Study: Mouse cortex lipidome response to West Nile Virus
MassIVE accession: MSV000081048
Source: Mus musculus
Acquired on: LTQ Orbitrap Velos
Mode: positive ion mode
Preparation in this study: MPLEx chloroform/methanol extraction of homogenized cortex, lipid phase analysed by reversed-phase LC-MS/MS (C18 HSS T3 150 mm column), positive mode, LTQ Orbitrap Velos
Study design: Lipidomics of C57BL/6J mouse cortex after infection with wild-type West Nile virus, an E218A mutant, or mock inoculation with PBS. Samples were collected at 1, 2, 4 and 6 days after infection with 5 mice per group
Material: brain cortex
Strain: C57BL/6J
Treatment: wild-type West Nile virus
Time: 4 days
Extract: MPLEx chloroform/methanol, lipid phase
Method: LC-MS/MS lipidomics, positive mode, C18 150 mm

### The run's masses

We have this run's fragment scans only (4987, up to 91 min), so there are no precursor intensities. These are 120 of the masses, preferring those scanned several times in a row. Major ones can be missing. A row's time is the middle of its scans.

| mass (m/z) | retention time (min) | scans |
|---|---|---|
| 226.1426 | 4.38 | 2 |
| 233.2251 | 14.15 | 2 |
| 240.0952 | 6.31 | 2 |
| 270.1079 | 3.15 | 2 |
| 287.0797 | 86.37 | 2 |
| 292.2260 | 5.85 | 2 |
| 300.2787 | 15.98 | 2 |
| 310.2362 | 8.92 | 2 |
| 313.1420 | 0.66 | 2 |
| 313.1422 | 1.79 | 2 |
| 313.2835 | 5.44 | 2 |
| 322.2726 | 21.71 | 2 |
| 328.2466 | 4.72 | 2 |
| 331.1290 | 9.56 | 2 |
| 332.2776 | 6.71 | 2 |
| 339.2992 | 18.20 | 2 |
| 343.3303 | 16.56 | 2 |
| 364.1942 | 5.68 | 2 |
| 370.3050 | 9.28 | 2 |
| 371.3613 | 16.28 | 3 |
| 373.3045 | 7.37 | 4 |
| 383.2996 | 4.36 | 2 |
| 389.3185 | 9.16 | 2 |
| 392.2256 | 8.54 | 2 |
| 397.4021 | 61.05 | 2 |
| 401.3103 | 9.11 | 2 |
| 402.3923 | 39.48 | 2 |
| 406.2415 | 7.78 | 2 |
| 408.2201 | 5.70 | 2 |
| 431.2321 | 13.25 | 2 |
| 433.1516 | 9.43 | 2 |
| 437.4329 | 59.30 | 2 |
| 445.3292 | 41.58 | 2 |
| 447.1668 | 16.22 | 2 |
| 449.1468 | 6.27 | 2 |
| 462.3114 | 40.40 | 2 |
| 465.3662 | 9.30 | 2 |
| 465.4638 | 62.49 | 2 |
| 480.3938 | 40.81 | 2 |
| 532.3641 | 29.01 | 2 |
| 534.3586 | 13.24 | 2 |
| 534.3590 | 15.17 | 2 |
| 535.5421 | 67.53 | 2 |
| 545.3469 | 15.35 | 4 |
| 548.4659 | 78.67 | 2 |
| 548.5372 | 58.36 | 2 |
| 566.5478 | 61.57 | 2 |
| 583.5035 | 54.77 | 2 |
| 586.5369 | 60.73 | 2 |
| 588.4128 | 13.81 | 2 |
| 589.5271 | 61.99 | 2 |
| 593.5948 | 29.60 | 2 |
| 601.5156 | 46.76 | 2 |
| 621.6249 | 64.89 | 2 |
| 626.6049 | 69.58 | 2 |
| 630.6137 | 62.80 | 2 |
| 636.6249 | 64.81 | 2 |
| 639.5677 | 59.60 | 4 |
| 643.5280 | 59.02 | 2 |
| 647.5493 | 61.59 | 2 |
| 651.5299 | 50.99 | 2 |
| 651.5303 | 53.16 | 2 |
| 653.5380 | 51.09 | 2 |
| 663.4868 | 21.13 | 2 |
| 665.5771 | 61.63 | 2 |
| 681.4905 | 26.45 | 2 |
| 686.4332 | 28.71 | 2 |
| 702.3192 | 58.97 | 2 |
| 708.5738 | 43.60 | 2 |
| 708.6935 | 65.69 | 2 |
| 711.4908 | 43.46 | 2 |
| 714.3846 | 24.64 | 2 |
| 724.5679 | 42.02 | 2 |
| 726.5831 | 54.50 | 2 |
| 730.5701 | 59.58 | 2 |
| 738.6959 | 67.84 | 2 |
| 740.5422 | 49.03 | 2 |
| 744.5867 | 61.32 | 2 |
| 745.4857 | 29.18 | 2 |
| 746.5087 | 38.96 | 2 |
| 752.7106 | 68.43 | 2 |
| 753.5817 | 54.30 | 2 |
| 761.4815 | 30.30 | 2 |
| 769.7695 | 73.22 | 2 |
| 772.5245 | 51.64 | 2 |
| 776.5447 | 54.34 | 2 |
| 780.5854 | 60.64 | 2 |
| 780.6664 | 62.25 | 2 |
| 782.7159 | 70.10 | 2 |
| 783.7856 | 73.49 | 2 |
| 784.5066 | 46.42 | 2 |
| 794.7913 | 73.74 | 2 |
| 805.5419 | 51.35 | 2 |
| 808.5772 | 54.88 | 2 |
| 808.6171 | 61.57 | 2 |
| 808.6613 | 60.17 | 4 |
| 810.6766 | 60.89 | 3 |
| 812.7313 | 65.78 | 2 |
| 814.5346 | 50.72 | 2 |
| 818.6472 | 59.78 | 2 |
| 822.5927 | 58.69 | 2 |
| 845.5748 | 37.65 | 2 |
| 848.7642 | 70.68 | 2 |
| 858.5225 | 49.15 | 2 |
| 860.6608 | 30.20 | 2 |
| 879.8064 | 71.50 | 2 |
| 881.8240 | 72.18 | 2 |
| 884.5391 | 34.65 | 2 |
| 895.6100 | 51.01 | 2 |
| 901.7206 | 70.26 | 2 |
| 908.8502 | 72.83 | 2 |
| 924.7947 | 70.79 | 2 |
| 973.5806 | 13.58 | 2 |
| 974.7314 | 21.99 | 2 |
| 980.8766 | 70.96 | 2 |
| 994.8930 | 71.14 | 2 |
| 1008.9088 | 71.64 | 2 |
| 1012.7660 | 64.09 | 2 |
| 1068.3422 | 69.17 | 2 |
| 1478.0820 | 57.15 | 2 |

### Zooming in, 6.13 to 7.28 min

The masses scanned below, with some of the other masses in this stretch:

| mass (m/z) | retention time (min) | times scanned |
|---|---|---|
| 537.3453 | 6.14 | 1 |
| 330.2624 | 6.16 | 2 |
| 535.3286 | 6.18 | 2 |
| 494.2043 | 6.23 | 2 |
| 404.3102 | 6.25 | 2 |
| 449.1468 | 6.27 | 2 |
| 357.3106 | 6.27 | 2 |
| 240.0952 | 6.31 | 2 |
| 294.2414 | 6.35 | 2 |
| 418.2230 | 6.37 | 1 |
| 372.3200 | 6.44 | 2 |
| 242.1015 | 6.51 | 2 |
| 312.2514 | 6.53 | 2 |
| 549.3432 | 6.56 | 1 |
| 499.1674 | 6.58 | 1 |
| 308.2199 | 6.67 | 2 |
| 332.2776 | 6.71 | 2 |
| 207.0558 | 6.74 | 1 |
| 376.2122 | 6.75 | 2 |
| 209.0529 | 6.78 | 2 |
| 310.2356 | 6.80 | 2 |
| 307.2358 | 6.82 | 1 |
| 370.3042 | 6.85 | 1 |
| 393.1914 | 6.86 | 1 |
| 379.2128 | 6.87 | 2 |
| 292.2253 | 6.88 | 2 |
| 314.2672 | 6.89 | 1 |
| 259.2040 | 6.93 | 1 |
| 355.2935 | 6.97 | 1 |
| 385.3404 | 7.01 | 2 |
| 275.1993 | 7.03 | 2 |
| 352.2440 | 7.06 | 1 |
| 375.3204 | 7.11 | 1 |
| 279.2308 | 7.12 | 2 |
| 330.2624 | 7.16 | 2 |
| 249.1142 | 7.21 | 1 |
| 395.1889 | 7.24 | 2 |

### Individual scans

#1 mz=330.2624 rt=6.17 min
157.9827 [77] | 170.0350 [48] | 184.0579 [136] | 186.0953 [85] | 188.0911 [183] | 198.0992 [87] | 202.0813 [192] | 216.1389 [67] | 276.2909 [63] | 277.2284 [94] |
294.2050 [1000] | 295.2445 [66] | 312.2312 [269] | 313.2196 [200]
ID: Ion formula probably C18H36NO4+. Some main peaks are unassigned, so the spectrum may be mixed.

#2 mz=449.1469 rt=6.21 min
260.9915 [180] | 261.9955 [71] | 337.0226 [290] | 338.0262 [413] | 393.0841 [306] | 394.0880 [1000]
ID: Ion formula probably C19H31O8P2+. This scan alone may not settle the call. Some main peaks are unassigned, so the spectrum may be mixed.

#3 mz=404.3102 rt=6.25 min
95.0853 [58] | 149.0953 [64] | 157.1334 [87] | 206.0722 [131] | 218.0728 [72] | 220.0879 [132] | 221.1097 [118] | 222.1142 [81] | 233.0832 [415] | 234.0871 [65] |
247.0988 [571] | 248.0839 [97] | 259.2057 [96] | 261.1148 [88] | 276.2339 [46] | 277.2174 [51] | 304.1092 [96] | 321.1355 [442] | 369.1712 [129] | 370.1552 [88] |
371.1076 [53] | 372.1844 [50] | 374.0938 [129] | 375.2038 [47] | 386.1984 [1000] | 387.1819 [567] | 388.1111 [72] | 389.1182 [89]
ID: Low-mass fragments fit 157.1334 C8H17N2O+, 95.0853 C7H11+.

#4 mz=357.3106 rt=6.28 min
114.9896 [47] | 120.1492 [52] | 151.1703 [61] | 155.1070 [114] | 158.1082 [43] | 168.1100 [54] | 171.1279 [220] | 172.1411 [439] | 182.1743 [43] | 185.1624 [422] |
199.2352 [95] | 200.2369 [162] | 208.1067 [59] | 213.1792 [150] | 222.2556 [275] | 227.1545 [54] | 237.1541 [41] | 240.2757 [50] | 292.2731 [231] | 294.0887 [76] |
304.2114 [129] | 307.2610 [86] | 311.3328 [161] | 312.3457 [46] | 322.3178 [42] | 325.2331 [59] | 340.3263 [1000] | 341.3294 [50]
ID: Ion formula probably C20H41N2O3+. This scan alone may not settle the call. Some main peaks are unassigned, so the spectrum may be mixed.

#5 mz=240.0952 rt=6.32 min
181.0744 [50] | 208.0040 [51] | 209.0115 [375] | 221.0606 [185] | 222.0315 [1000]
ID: Ion formula probably C13H17ClNO+. What was isolated is the M+2 isotope of that ion.

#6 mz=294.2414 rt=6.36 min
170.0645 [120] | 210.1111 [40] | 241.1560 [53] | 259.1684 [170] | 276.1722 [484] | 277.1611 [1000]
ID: Ion formula probably C18H32NO2+. This scan alone may not settle the call. Some main peaks are unassigned, so the spectrum may be mixed.

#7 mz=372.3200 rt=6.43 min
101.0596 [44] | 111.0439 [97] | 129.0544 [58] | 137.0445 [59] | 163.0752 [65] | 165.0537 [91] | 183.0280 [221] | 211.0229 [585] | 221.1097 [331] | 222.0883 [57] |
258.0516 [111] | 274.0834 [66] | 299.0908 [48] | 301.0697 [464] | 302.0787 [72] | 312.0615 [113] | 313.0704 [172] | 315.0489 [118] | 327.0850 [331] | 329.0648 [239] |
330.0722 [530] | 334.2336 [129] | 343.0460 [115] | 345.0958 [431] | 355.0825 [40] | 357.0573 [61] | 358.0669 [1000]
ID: Low-mass fragments fit 129.0544 C6H9O3+, 111.0439 C6H7O2+.

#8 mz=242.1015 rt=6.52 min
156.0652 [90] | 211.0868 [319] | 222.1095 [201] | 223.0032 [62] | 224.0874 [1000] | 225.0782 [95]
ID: Ion formula probably C11H16NO5+. This scan alone may not settle the call.

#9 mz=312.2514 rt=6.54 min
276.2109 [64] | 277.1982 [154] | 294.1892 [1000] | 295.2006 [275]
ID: Ion formula C18H34NO3+; adduct and structure open. This scan alone may not settle the call. Some main peaks are unassigned, so the spectrum may be mixed.

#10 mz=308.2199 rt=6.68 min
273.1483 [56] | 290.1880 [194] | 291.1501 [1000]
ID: Ion formula C18H30NO3+; adduct and structure open. This scan alone may not settle the call. Some main peaks are unassigned, so the spectrum may be mixed.

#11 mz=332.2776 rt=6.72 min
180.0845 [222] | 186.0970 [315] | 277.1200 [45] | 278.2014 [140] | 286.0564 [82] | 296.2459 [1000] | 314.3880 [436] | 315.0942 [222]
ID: Ion formula probably C18H38NO4+. Another ion of the same compound would help confirm this. Some main peaks are unassigned, so the spectrum may be mixed.

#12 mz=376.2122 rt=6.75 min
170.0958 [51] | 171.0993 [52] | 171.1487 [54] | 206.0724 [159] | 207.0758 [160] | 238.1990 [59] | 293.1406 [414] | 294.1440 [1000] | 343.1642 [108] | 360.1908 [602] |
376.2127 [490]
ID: Ion formula probably C21H31ClN3O+. This scan alone may not settle the call. Some main peaks are unassigned, so the spectrum may be mixed.

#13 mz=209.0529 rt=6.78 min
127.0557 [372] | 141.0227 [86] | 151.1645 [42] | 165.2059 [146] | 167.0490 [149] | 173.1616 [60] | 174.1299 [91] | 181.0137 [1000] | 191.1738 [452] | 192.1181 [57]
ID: Ion formula probably C12H12ClO+. What was isolated is the M+2 isotope of that ion.

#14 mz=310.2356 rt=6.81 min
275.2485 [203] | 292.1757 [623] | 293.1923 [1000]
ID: Ion formula C18H32NO3+; adduct and structure open. This scan alone may not settle the call. Some main peaks are unassigned, so the spectrum may be mixed.

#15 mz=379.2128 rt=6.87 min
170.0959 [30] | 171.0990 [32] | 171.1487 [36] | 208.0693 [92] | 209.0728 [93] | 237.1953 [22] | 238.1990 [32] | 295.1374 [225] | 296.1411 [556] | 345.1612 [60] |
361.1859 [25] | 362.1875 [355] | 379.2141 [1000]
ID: Neutral losses: NH3 to 362.1875. Low-mass fragments fit 171.1487 C9H19N2O+, 170.0959 C12H12N+. Ranked ion formulas (unconfirmed): C19H31N4O2S+ 0.17.

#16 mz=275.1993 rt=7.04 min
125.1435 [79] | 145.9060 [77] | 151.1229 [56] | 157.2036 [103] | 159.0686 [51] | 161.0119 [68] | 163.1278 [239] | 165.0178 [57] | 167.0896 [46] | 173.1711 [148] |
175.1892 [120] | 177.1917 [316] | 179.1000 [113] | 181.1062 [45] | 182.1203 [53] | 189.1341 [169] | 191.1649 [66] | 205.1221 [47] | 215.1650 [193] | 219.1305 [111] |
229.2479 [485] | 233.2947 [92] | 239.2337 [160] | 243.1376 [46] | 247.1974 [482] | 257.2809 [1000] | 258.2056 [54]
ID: Ion formula C18H27O2+; adduct and structure open. This scan alone may not settle the call. Some main peaks are unassigned, so the spectrum may be mixed.

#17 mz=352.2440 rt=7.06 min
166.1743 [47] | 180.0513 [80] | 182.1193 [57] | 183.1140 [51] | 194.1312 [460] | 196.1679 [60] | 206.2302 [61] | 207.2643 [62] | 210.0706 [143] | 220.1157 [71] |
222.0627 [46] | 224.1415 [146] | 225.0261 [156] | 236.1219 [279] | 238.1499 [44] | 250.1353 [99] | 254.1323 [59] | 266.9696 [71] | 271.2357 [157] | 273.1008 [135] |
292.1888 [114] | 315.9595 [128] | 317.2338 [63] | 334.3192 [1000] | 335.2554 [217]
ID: Ion formula C18H35NNaO4+; adduct and structure open. Another ion of the same compound would help confirm this.

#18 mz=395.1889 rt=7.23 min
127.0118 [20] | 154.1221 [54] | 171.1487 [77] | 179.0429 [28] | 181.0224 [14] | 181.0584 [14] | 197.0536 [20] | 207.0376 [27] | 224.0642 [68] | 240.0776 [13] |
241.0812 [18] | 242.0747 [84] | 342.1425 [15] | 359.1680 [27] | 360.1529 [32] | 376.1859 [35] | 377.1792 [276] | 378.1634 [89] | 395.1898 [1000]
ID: Neutral losses: NH3 to 378.1634, H2O to 377.1792, H2O + NH3 to 360.1529. Low-mass fragments fit 171.1487 C9H19N2O+, 154.1221 C9H16NO+. Ranked ion formulas (unconfirmed): C16H28N4NaO6+ 0.26.

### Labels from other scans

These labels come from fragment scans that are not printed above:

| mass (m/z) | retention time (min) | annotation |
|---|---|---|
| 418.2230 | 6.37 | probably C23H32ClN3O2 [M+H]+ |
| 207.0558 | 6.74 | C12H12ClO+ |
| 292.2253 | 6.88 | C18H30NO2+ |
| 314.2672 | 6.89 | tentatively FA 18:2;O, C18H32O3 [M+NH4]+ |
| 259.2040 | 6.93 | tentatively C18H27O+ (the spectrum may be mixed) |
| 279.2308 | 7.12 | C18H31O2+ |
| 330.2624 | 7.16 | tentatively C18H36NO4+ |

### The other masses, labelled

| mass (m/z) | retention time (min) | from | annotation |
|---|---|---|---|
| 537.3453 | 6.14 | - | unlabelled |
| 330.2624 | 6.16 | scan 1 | tentatively C18H36NO4+ (the spectrum may be mixed) |
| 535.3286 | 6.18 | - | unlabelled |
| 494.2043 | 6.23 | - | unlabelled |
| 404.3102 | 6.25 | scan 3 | unlabelled |
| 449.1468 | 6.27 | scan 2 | tentatively C19H31O8P2+ (the spectrum may be mixed) |
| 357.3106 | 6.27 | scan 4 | tentatively C20H41N2O3+ (the spectrum may be mixed) |
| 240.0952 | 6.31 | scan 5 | perhaps an isotope peak of C13H17ClNO+ |
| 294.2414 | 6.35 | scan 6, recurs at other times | tentatively C18H32NO2+ (the spectrum may be mixed) (perhaps background, or a peak's tail) |
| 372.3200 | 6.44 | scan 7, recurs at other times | unlabelled (perhaps background, or a peak's tail) |
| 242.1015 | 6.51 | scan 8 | tentatively C11H16NO5+ |
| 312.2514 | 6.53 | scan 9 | probably C18H34NO3+ (the spectrum may be mixed) |
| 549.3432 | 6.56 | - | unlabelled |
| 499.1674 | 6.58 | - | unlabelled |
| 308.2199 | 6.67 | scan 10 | probably C18H30NO3+ (the spectrum may be mixed) |
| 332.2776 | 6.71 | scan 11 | tentatively C18H38NO4+ (the spectrum may be mixed) |
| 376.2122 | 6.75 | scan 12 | tentatively C21H31ClN3O+ (the spectrum may be mixed) |
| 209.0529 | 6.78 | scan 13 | perhaps an isotope peak of C12H12ClO+ |
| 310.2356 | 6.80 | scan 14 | probably C18H32NO3+ (the spectrum may be mixed) |
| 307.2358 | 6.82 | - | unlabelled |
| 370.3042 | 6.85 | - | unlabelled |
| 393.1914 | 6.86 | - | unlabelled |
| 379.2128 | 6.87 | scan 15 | unlabelled |
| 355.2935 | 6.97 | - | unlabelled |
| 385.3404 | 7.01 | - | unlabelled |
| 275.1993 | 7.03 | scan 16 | probably C18H27O2+ (the spectrum may be mixed) |
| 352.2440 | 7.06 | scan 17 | probably C18H35NNaO4+ |
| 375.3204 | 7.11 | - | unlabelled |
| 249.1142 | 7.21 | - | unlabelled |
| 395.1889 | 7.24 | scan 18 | unlabelled |